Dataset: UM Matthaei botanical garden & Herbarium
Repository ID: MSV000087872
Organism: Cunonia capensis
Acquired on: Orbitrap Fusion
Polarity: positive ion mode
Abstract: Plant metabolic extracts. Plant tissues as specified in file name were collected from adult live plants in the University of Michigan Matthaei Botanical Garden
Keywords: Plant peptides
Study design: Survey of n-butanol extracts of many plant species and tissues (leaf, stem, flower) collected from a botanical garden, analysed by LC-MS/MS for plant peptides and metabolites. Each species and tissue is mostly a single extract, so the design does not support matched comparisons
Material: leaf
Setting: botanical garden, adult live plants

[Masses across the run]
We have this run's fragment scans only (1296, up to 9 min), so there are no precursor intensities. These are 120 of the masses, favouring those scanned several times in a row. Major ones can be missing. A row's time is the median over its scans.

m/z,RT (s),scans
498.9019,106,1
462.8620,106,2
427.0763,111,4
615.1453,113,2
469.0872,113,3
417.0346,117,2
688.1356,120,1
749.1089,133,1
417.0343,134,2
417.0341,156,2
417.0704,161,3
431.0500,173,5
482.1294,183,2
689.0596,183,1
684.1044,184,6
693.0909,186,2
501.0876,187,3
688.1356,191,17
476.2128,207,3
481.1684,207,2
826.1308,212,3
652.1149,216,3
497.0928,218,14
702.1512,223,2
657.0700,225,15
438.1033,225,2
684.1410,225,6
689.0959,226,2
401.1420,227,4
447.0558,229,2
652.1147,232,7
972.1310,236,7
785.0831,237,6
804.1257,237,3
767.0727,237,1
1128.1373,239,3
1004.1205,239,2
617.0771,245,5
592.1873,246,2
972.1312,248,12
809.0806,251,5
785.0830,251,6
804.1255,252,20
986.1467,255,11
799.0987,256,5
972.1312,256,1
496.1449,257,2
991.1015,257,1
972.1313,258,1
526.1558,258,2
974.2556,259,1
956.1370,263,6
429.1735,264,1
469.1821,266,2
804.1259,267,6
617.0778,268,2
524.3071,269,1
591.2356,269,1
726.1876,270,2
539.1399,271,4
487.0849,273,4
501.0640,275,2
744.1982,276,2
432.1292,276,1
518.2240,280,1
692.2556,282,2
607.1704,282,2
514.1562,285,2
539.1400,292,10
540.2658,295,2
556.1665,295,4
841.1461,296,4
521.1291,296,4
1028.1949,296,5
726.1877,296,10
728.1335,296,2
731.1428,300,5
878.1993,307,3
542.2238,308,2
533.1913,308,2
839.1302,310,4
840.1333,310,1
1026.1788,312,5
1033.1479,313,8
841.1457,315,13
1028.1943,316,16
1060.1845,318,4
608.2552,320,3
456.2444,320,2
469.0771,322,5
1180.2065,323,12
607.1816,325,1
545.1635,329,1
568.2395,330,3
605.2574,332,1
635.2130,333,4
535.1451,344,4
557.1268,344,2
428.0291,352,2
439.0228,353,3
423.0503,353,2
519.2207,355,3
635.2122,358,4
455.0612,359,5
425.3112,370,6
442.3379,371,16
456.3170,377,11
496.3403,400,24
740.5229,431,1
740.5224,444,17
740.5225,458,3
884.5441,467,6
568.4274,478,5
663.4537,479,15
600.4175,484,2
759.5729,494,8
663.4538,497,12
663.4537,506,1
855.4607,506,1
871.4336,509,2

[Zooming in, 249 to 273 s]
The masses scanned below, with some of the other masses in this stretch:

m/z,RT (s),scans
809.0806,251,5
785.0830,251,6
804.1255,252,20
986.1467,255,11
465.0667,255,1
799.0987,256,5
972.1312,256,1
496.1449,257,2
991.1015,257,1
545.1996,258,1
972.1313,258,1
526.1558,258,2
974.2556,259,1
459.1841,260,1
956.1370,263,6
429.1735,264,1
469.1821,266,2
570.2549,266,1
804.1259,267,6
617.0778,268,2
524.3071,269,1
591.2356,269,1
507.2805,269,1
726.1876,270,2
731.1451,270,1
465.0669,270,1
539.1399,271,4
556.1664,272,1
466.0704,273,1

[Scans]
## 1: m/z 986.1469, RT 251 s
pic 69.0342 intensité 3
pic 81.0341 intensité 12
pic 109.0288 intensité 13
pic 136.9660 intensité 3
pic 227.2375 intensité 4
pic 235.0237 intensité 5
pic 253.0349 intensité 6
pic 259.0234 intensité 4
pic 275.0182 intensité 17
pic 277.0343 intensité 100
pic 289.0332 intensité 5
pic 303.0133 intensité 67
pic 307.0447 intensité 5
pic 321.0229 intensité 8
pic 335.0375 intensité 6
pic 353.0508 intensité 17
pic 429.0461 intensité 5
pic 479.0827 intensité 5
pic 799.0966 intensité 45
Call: Tentatively COC(=O)CC1C(=O)OC2C3COC(=O)c4cc(O)c(O)c(O)c4-c4c(cc(O)c(O)c4O)C(=O)OC2C(OC(=O)c2cc(O)c(O)c4c2C1C(O)C(=O)O4)C(OC(=O)c1cc(O)c(O)c(O)c1)O3 or a related isomer (C42H32O27, [M+NH4]+). Confidence 0.53. Likely class: Tannins.
Fragment ions: 81.0341 = C5H5O+; 109.0288 = C6H5O2+; 235.0237 = C11H7O6+; 253.0349 = C11H9O7+; 275.0182 = C13H7O7+; 277.0343 = C13H9O7+; 289.0332 = C14H9O7+; 307.0447 = C14H11O8+; 321.0229 = C14H9O9+; 353.0508 = C15H13O10+; 429.0461 = C20H13O11+; 479.0827 = C21H19O13+; 799.0966 = C35H27O22+
Candidates for C42H32O27 [M+NH4]+, with the chance of each: COC(=O)CC1C(=O)OC2C3COC(=O)c4cc(O)c(O)c(O)c4-c4c(cc(O)c(O)c4O)C(=O)OC2C(OC(=O)c2cc(O)c(O)c4c2C1C(O)C(=O)O4)C(OC(=O)c1cc(O)c(O)c(O)c1)O3 (32%); C=C1OC(C(=O)O)C(C(=CC(=O)O)C(=O)OC2C3COC(=O)c4cc(O)c(O)c(O)c4-c4c(cc(O)c(O)c4O)C(=O)OC2C(O)C(OC(=O)c2cc(O)c(O)c(O)c2)O3)c2c1cc(O)c(O)c2O (6%); O=COCC1C(=O)OC2C3COC(=O)c4cc(O)c(O)c(O)c4-c4c(cc(O)c(O)c4O)C(=O)COC2C(OC(=O)c2cc(O)c(O)c4c2C1C(O)C(=O)O4)C(OC(=O)c1cc(O)c(O)c(O)c1)O3 (4%); something else (58%)

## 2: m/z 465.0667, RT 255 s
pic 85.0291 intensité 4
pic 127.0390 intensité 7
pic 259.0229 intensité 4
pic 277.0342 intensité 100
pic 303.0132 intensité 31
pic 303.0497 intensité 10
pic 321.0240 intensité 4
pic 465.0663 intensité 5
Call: Composition C20H17O13+; not identified further. Confidence 0.99. Likely class: Tannins.
Fragment ions: 85.0291 = C4H5O2+; 277.0342 = C13H9O7+; 303.0497 = C15H11O7+; 321.0240 = C14H9O9+; 465.0663 = precursor

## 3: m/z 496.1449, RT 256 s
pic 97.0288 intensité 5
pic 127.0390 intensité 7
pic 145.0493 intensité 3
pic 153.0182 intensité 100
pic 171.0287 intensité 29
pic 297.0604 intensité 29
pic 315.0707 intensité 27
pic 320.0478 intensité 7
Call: Tentatively O=C(O)C=Cc1ccc(OC2OC(COC(=O)c3cc(O)c(O)c(O)c3)C(O)C(O)C2O)cc1 or a related isomer (C22H22O12, [M+NH4]+). Confidence 0.52.
Fragment ions: 97.0288 = C5H5O2+; 153.0182 = C7H5O4+; 171.0287 = C7H7O5+; 297.0604 = C13H13O8+; 315.0707 = C13H15O9+
Candidates for C22H22O12 [M+NH4]+, with the chance of each: O=C(O)C=Cc1ccc(OC2OC(COC(=O)c3cc(O)c(O)c(O)c3)C(O)C(O)C2O)cc1 (34%); something else (66%)

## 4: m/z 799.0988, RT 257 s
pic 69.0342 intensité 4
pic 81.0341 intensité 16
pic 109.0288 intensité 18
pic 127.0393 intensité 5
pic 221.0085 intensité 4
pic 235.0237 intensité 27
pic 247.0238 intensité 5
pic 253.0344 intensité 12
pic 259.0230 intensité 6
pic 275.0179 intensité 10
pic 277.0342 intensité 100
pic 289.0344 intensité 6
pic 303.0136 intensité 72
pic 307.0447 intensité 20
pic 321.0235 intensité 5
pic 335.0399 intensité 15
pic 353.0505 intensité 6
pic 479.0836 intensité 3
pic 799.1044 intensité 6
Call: Composition C35H27O22+; not identified further. Confidence 0.99. Likely class: Tannins.
Fragment ions: 81.0341 = C5H5O+; 109.0288 = C6H5O2+; 235.0237 = C11H7O6+; 247.0238 = C12H7O6+; 253.0344 = C11H9O7+; 259.0230 = C13H7O6+; 275.0179 = C13H7O7+; 277.0342 = C13H9O7+; 289.0344 = C14H9O7+; 307.0447 = C14H11O8+; 321.0235 = C14H9O9+; 335.0399 = C15H11O9+; 353.0505 = C15H13O10+; 799.1044 = precursor

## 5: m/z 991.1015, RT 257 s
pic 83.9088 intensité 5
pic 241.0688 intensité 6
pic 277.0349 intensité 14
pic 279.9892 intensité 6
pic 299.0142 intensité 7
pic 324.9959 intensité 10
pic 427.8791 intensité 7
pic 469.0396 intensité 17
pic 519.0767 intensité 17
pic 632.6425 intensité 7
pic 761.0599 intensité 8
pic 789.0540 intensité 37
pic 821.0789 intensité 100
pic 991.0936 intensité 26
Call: Elutes with scan 1, and the two masses fit one molecule, C42H32O27, as [M+NH4]+ there and [M+Na]+ here. The ion is then C42H32NaO27+.
Fragment ions: 241.0688 = C9H14NaO6+; 277.0349 = C13H9O7+; 821.0789 = C35H26NaO22+; 991.0936 = precursor
Candidates for C42H32O27 [M+Na]+, with the chance of each: COC1OC2COC(=O)c3cc(O)c(O)c(O)c3-c3c(cc(O)c(O)c3O)C(=O)OC2C(OC(=O)c2cc(O)c(O)c(O)c2)C1OC(=O)c1cc(O)c(O)c(O)c1Oc1cc(C(=O)O)cc(O)c1O (13%); C=C1OC(C(=O)O)C(C(=CC(=O)O)C(=O)OC2C3COC(=O)c4cc(O)c(O)c(O)c4-c4c(cc(O)c(O)c4O)C(=O)OC2C(O)C(OC(=O)c2cc(O)c(O)c(O)c2)O3)c2c1cc(O)c(O)c2O (6%); O=COCC1C(=O)OC2C3COC(=O)c4cc(O)c(O)c(O)c4-c4c(cc(O)c(O)c4O)C(=O)COC2C(OC(=O)c2cc(O)c(O)c4c2C1C(O)C(=O)O4)C(OC(=O)c1cc(O)c(O)c(O)c1)O3 (3%); something else (78%)

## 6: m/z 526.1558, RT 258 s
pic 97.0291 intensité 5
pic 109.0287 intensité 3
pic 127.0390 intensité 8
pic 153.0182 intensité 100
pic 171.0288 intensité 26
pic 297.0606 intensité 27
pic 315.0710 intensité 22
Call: C23H24O13, seen as [M+NH4]+. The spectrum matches 5,8-dihydroxy-4-oxo-1,2,3,4-tetrahydro-1-naphthalenyl 6-o-(3,4,5-trihydroxybenzoyl)-beta-d-glucopyranoside, C1(O)C(O)C(COC(=O)c2cc(O)c(O)c(O)c2)OC(OC2CCC(=O)c3c(O)ccc(O)c32)C1O (MSI level 2). Stereochemistry is not determined.
Fragment ions: 97.0291 = C5H5O2+; 109.0287 = C6H5O2+; 153.0182 = C7H5O4+; 171.0288 = C7H7O5+; 297.0606 = C13H13O8+; 315.0710 = C13H15O9+

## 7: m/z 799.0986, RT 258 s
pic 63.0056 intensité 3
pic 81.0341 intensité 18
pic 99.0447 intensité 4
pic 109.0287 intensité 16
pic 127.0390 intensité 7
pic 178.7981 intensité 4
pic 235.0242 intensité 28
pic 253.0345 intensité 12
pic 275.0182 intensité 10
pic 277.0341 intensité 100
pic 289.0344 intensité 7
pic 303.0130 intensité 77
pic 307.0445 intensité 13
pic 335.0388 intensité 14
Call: Composition C35H27O22+; not identified further. Confidence 0.99. Likely class: Tannins.
Fragment ions: 81.0341 = C5H5O+; 99.0447 = C5H7O2+; 109.0287 = C6H5O2+; 235.0242 = C11H7O6+; 253.0345 = C11H9O7+; 275.0182 = C13H7O7+; 277.0341 = C13H9O7+; 289.0344 = C14H9O7+; 307.0445 = C14H11O8+; 335.0388 = C15H11O9+

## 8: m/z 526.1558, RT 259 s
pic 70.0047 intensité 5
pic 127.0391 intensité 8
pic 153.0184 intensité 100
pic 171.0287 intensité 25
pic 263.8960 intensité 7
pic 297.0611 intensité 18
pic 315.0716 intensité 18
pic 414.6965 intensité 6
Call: C23H24O13, seen as [M+NH4]+. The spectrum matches 5,8-dihydroxy-4-oxo-1,2,3,4-tetrahydro-1-naphthalenyl 6-o-(3,4,5-trihydroxybenzoyl)-beta-d-glucopyranoside, O=C(OCC1OC(OC2CCC(=O)c3c(O)ccc(O)c32)C(O)C(O)C1O)c1cc(O)c(O)c(O)c1 (MSI level 2). A positional isomer or stereoisomer could give the same spectrum. Class: Benzenoids > Benzene and substituted derivatives.
Fragment ions: 153.0184 = C7H5O4+; 171.0287 = C7H7O5+; 297.0611 = C13H13O8+; 315.0716 = C13H15O9+

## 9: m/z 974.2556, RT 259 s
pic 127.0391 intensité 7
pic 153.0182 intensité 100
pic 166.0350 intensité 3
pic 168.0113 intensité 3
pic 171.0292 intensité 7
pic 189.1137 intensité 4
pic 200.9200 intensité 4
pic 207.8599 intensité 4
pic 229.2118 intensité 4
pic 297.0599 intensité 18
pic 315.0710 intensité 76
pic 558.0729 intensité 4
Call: Comes out with scan 3, and the two masses fit one molecule, C22H22O12, as [M+NH4]+ there and [2M+NH4]+ here. That would make the ion C44H48NO24+.
Fragment ions: 153.0182 = C7H5O4+; 171.0292 = C7H7O5+; 297.0599 = C13H13O8+; 315.0710 = C13H15O9+; 558.0729 = C21H20NO17+

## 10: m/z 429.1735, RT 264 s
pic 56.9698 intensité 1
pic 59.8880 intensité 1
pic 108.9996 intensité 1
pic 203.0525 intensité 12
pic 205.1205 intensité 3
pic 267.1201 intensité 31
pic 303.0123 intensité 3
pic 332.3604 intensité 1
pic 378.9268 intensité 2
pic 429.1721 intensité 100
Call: Likely formula C18H30O10 ([M+Na]+, ion C18H30NaO10+). Confidence 0.98.
Fragment ions: 203.0525 = C6H12NaO6+; 205.1205 = C11H18NaO2+; 267.1201 = C12H20NaO5+; 429.1721 = precursor
Candidates for C18H30O10 [M+Na]+, with the chance of each: CC(CC=CCC(C)C(CC(=O)O)OC1OC(CO)C(O)C(O)C1O)C(=O)O (13%); something else (87%)

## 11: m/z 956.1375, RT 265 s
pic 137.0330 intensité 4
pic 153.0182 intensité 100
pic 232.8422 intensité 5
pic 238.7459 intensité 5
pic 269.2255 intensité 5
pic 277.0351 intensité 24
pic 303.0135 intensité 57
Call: Tentatively Tellimagrandin II, O=C(OC1OC2COC(=O)c3cc(O)c(O)c(O)c3-c3c(cc(O)c(O)c3O)C(=O)OC2C(OC(=O)c2cc(O)c(O)c(O)c2)C1OC(=O)c1cc(O)c(O)c(O)c1)c1cc(O)c(O)c(O)c1 or a related isomer (C41H30O26, [M+NH4]+). Confidence 0.52. Likely class: Tannins.
Fragment ions: 153.0182 = C7H5O4+; 277.0351 = C13H9O7+
Candidates for C41H30O26 [M+NH4]+, with the chance of each: Tellimagrandin II, O=C(OC1OC2COC(=O)c3cc(O)c(O)c(O)c3-c3c(cc(O)c(O)c3O)C(=O)OC2C(OC(=O)c2cc(O)c(O)c(O)c2)C1OC(=O)c1cc(O)c(O)c(O)c1)c1cc(O)c(O)c(O)c1 (33%); Nupharin A, O=C(OCC1OC(OC(=O)c2cc(O)c(O)c(O)c2)C(OC(=O)c2cc(O)c(O)c(O)c2)C2OC(=O)c3cc(O)c(O)c(O)c3-c3c(cc(O)c(O)c3O)C(=O)OC12)c1cc(O)c(O)c(O)c1 (17%); Punicafolin, O=C(OC1OC2COC(=O)c3cc(O)c(O)c(O)c3-c3c(cc(O)c(O)c3O)C(=O)OC(C2OC(=O)c2cc(O)c(O)c(O)c2)C1OC(=O)c1cc(O)c(O)c(O)c1)c1cc(O)c(O)c(O)c1 (5%); O=C1C(O)=CC2C(=O)OC3C(OC(=O)c4cc(O)c(O)c(O)c4)OC(COC(=O)c4cc(O)c(O)c(O)c4)C(OC(=O)c4cc(O)c(O)c(O)c4C2=C1O)C3OC(=O)c1cc(O)c(O)c(O)c1 (4%); something else (41%)

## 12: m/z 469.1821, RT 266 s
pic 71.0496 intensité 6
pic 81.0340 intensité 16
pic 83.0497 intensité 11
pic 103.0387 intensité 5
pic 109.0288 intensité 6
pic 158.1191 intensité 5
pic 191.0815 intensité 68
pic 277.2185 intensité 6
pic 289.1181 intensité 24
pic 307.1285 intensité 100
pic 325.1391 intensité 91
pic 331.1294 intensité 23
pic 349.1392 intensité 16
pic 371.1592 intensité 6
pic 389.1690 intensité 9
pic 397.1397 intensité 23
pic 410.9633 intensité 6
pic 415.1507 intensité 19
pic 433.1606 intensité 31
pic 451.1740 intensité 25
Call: Tentative composition C21H29N2O10+. Confidence 0.85.
Fragment ions: 71.0496 = C4H7O+; 81.0340 = C5H5O+; 83.0497 = C5H7O+; 103.0387 = C4H7O3+; 109.0288 = C6H5O2+; 191.0815 = C10H11N2O2+; 289.1181 = C15H17N2O4+; 307.1285 = C15H19N2O5+; 325.1391 = C15H21N2O6+; 331.1294 = C17H19N2O5+; 349.1392 = C17H21N2O6+; 371.1592 = C20H23N2O5+; 397.1397 = C21H21N2O6+; 415.1507 = C21H23N2O7+ (3 H2O lost); 433.1606 = C21H25N2O8+ (2 H2O lost)

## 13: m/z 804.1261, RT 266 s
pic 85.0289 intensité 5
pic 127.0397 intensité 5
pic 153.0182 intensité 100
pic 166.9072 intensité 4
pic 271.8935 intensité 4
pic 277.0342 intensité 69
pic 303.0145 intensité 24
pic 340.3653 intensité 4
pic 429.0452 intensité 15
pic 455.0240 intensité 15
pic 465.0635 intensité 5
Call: Tentatively O=C(OC1OC2COC(=O)c3cc(O)c(O)c(O)c3-c3c(cc(O)c(O)c3O)C(=O)OC(C2O)C1OC(=O)c1cc(O)c(O)c(O)c1)c1cc(O)c(O)c(O)c1 or a related isomer (C34H26O22, [M+NH4]+). Confidence 0.52. Likely class: Tannins.
Fragment ions: 85.0289 = C4H5O2+; 153.0182 = C7H5O4+; 277.0342 = C13H9O7+; 429.0452 = C20H13O11+; 455.0240 = C21H11O12+

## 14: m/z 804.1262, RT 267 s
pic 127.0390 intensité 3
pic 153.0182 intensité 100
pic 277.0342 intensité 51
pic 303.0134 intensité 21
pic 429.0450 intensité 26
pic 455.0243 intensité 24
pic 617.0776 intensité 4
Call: Tentatively O=C(OC1OC2COC(=O)c3cc(O)c(O)c(O)c3-c3c(cc(O)c(O)c3O)C(=O)OC(C2O)C1OC(=O)c1cc(O)c(O)c(O)c1)c1cc(O)c(O)c(O)c1 or a related isomer (C34H26O22, [M+NH4]+). Confidence 0.52. Likely class: Tannins.
Fragment ions: 153.0182 = C7H5O4+; 277.0342 = C13H9O7+; 429.0450 = C20H13O11+; 455.0243 = C21H11O12+; 617.0776 = C27H21O17+

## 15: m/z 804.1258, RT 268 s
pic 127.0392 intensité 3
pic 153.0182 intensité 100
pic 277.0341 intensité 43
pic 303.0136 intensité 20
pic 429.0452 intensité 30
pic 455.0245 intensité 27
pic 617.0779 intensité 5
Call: Tentatively O=C(OC1OC2COC(=O)c3cc(O)c(O)c(O)c3-c3c(cc(O)c(O)c3O)C(=O)OC(C2O)C1OC(=O)c1cc(O)c(O)c(O)c1)c1cc(O)c(O)c(O)c1 or a related isomer (C34H26O22, [M+NH4]+). Confidence 0.52. Likely class: Tannins.
Fragment ions: 153.0182 = C7H5O4+; 277.0341 = C13H9O7+; 429.0452 = C20H13O11+; 455.0245 = C21H11O12+; 617.0779 = C27H21O17+

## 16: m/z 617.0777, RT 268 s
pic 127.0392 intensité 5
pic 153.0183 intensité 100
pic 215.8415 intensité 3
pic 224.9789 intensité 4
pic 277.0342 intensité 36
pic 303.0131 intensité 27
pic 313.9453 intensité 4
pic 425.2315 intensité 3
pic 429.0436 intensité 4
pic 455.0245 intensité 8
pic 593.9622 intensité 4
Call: Composition C27H21O17+; not identified further. Confidence 0.99.
Fragment ions: 153.0183 = C7H5O4+; 277.0342 = C13H9O7+; 429.0436 = C20H13O11+; 455.0245 = C21H11O12+

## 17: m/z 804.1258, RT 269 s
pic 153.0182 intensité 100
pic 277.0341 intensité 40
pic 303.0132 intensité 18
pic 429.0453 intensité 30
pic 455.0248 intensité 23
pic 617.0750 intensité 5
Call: Tentatively O=C(OC1OC2COC(=O)c3cc(O)c(O)c(O)c3-c3c(cc(O)c(O)c3O)C(=O)OC(C2O)C1OC(=O)c1cc(O)c(O)c(O)c1)c1cc(O)c(O)c(O)c1 or a related isomer (C34H26O22, [M+NH4]+). Confidence 0.51.
Fragment ions: 153.0182 = C7H5O4+; 277.0341 = C13H9O7+; 429.0453 = C20H13O11+; 455.0248 = C21H11O12+; 617.0750 = C27H21O17+

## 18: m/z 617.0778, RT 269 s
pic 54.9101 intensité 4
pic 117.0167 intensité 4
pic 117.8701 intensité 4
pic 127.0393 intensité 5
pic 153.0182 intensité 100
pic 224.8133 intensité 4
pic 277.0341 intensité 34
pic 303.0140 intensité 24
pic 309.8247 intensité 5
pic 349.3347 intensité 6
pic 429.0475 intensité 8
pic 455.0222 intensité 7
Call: Composition C27H21O17+; not identified further. Confidence 0.99. Likely class: Tannins.
Fragment ions: 153.0182 = C7H5O4+; 277.0341 = C13H9O7+; 429.0475 = C20H13O11+

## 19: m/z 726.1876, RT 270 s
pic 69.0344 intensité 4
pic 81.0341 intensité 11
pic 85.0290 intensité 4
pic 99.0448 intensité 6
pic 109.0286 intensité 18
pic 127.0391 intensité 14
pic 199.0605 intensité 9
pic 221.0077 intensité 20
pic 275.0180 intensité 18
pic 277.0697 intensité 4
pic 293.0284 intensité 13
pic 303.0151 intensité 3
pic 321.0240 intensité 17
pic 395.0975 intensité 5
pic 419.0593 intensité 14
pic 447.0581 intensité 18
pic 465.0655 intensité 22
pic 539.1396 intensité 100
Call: Likely formula C31H32O19 ([M+NH4]+, ion C31H36NO19+). Confidence 0.98.
Fragment ions: 81.0341 = C5H5O+; 99.0448 = C5H7O2+; 109.0286 = C6H5O2+; 199.0605 = C9H11O5+; 275.0180 = C13H7O7+; 277.0697 = C14H13O6+; 293.0284 = C13H9O8+; 321.0240 = C14H9O9+; 395.0975 = C18H19O10+; 419.0593 = C19H15O11+; 447.0581 = C20H15O12+; 465.0655 = C20H17O13+; 539.1396 = C24H27O14+

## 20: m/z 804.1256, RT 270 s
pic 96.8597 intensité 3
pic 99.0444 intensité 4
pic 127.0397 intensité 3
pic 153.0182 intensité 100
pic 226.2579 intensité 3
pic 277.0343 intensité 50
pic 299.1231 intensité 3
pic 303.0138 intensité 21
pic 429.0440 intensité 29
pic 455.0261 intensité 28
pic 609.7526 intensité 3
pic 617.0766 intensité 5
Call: Tentatively O=C(OC1OC2COC(=O)c3cc(O)c(O)c(O)c3-c3c(cc(O)c(O)c3O)C(=O)OC(C2O)C1OC(=O)c1cc(O)c(O)c(O)c1)c1cc(O)c(O)c(O)c1 or a related isomer (C34H26O22, [M+NH4]+). Confidence 0.52.
Fragment ions: 153.0182 = C7H5O4+; 277.0343 = C13H9O7+; 429.0440 = C20H13O11+; 455.0261 = C21H11O12+; 617.0766 = C27H21O17+

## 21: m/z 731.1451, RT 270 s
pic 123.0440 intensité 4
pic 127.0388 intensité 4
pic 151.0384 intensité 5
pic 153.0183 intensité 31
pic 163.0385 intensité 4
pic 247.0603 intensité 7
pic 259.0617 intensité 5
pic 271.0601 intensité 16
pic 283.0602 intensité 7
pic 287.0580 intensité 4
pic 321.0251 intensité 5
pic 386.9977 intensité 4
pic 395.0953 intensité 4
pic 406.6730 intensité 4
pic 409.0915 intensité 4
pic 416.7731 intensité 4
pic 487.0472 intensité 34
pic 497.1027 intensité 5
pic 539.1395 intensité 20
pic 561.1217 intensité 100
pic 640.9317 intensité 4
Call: Appears at about the same time as scan 19, and together they fit one molecule, C31H32O19, as [M+NH4]+ there and [M+Na]+ here. The ion is then C31H32NaO19+.
Fragment ions: 123.0440 = C7H7O2+; 151.0384 = C8H7O3+; 153.0183 = C7H5O4+; 247.0603 = C13H11O5+; 259.0617 = C14H11O5+; 271.0601 = C15H11O5+; 283.0602 = C16H11O5+; 321.0251 = C14H9O9+; 395.0953 = C16H20NaO10+; 487.0472 = C20H16NaO13+

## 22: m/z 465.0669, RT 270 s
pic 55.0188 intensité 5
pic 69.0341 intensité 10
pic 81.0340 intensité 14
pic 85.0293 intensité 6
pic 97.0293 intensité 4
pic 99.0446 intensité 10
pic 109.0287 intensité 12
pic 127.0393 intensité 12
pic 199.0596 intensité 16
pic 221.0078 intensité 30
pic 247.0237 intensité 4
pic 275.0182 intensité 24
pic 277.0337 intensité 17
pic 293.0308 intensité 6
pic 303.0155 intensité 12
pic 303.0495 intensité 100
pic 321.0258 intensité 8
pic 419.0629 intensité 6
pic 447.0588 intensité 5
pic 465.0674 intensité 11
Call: Tentative composition C20H17O13+. Confidence 0.82.
Fragment ions: 55.0188 = C3H3O+; 69.0341 = C4H5O+; 81.0340 = C5H5O+; 85.0293 = C4H5O2+; 99.0446 = C5H7O2+; 109.0287 = C6H5O2+; 199.0596 = C9H11O5+; 275.0182 = C13H7O7+; 277.0337 = C13H9O7+; 293.0308 = C13H9O8+; 303.0495 = C15H11O7+; 321.0258 = C14H9O9+; 419.0629 = C19H15O11+ (CH2O2 lost); 465.0674 = precursor

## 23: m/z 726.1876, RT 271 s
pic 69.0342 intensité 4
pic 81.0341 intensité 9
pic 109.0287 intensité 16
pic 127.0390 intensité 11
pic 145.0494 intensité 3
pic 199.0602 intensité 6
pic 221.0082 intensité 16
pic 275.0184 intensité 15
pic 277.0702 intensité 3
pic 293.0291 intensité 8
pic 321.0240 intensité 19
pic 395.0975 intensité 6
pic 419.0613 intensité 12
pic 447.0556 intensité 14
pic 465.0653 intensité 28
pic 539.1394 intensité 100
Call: Likely formula C31H32O19 ([M+NH4]+, ion C31H36NO19+). Confidence 0.98.
Fragment ions: 81.0341 = C5H5O+; 109.0287 = C6H5O2+; 199.0602 = C9H11O5+; 275.0184 = C13H7O7+; 293.0291 = C13H9O8+; 321.0240 = C14H9O9+; 395.0975 = C18H19O10+; 419.0613 = C19H15O11+; 447.0556 = C20H15O12+; 465.0653 = C20H17O13+; 539.1394 = C24H27O14+

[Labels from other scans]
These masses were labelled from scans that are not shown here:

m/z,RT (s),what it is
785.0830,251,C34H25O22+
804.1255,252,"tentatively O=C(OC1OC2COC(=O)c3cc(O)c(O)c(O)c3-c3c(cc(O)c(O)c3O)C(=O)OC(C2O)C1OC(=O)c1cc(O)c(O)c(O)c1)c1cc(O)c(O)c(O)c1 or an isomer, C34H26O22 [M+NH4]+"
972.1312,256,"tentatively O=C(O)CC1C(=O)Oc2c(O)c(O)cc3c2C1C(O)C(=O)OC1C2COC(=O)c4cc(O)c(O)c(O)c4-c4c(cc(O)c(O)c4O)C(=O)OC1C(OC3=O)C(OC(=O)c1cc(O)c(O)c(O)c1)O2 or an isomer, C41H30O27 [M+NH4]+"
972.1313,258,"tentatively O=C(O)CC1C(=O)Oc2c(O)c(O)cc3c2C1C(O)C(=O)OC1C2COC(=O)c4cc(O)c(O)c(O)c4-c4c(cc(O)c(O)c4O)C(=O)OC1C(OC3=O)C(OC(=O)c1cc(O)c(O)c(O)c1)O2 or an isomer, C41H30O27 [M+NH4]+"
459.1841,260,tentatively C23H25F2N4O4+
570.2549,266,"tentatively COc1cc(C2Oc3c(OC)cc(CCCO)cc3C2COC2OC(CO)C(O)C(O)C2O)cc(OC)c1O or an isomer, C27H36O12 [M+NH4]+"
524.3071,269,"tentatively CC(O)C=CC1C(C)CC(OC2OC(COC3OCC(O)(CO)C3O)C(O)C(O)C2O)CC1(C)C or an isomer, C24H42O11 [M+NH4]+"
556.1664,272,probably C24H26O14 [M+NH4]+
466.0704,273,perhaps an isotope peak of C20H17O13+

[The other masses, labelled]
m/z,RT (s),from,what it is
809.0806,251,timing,probably [M+Na]+ of the molecule that gives 804.1255 (C34H26O22)
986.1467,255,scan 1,"tentatively COC(=O)CC1C(=O)OC2C3COC(=O)c4cc(O)c(O)c(O)c4-c4c(cc(O)c(O)c4O)C(=O)OC2C(OC(=O)c2cc(O)c(O)c4c2C1C(O)C(=O)O4)C(OC(=O)c1cc(O)c(O)c(O)c1)O3 or an isomer, C42H32O27 [M+NH4]+"
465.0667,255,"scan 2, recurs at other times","C20H17O13+ (perhaps background, or a peak's tail)"
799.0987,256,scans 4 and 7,C35H27O22+
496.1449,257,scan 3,"tentatively O=C(O)C=Cc1ccc(OC2OC(COC(=O)c3cc(O)c(O)c(O)c3)C(O)C(O)C2O)cc1 or an isomer, C22H22O12 [M+NH4]+"
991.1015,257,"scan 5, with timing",probably [M+Na]+ of the molecule that gives 986.1467 (C42H32O27)
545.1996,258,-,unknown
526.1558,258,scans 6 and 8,"putatively 5,8-dihydroxy-4-oxo-1,2,3,4-tetrahydro-1-naphthalenyl 6-o-(3,4,5-trihydroxybenzoyl)-beta-d-glucopyranoside or an isomer, C23H24O13 [M+NH4]+"
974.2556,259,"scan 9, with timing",probably [2M+NH4]+ of the molecule that gives 496.1449 (C22H22O12)
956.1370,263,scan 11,"tentatively Tellimagrandin II or an isomer, C41H30O26 [M+NH4]+"
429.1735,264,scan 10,probably C18H30O10 [M+Na]+
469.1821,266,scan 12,tentatively C21H29N2O10+
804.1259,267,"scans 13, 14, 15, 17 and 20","tentatively O=C(OC1OC2COC(=O)c3cc(O)c(O)c(O)c3-c3c(cc(O)c(O)c3O)C(=O)OC(C2O)C1OC(=O)c1cc(O)c(O)c(O)c1)c1cc(O)c(O)c(O)c1 or an isomer, C34H26O22 [M+NH4]+"
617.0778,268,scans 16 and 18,C27H21O17+
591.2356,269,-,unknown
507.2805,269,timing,probably [M+H]+ of the molecule that gives 524.3071 (C24H42O11)
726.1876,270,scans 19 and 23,probably C31H32O19 [M+NH4]+
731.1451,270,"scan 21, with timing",probably [M+Na]+ of the molecule that gives 726.1876 (C31H32O19)
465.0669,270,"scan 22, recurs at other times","tentatively C20H17O13+ (perhaps background, or a peak's tail)"
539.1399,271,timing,probably [M+H]+ of the molecule that gives 556.1664 (C24H26O14)

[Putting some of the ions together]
- At 252 s, 2 masses probably come from one molecule, tentatively O=C(OC1OC2COC(=O)c3cc(O)c(O)c(O)c3-c3c(cc(O)c(O)c3O)C(=O)OC(C2O)C1OC(=O)c1cc(O)c(O)c(O)c1)c1cc(O)c(O)c(O)c1 or an isomer (C34H26O22): 804.1255 [M+NH4]+ and 809.0806 [M+Na]+.
- At 255 s, 2 masses probably come from one molecule, tentatively COC(=O)CC1C(=O)OC2C3COC(=O)c4cc(O)c(O)c(O)c4-c4c(cc(O)c(O)c4O)C(=O)OC2C(OC(=O)c2cc(O)c(O)c4c2C1C(O)C(=O)O4)C(OC(=O)c1cc(O)c(O)c(O)c1)O3 or an isomer (C42H32O27): 986.1467 [M+NH4]+ and 991.1015 [M+Na]+.
- At 257 s, 2 masses probably come from one molecule, tentatively O=C(O)C=Cc1ccc(OC2OC(COC(=O)c3cc(O)c(O)c(O)c3)C(O)C(O)C2O)cc1 or an isomer (C22H22O12): 496.1449 [M+NH4]+ and 974.2556 [2M+NH4]+.
- At 269 s, 2 masses probably come from one molecule, tentatively CC(O)C=CC1C(C)CC(OC2OC(COC3OCC(O)(CO)C3O)C(O)C(O)C2O)CC1(C)C or an isomer (C24H42O11): 524.3071 [M+NH4]+ and 507.2805 [M+H]+.
- At 270 s, 2 masses probably come from one molecule, C31H32O19: 726.1876 [M+NH4]+ and 731.1451 [M+Na]+.
- At 272 s, 2 masses probably come from one molecule, C24H26O14: 556.1664 [M+NH4]+ and 539.1399 [M+H]+.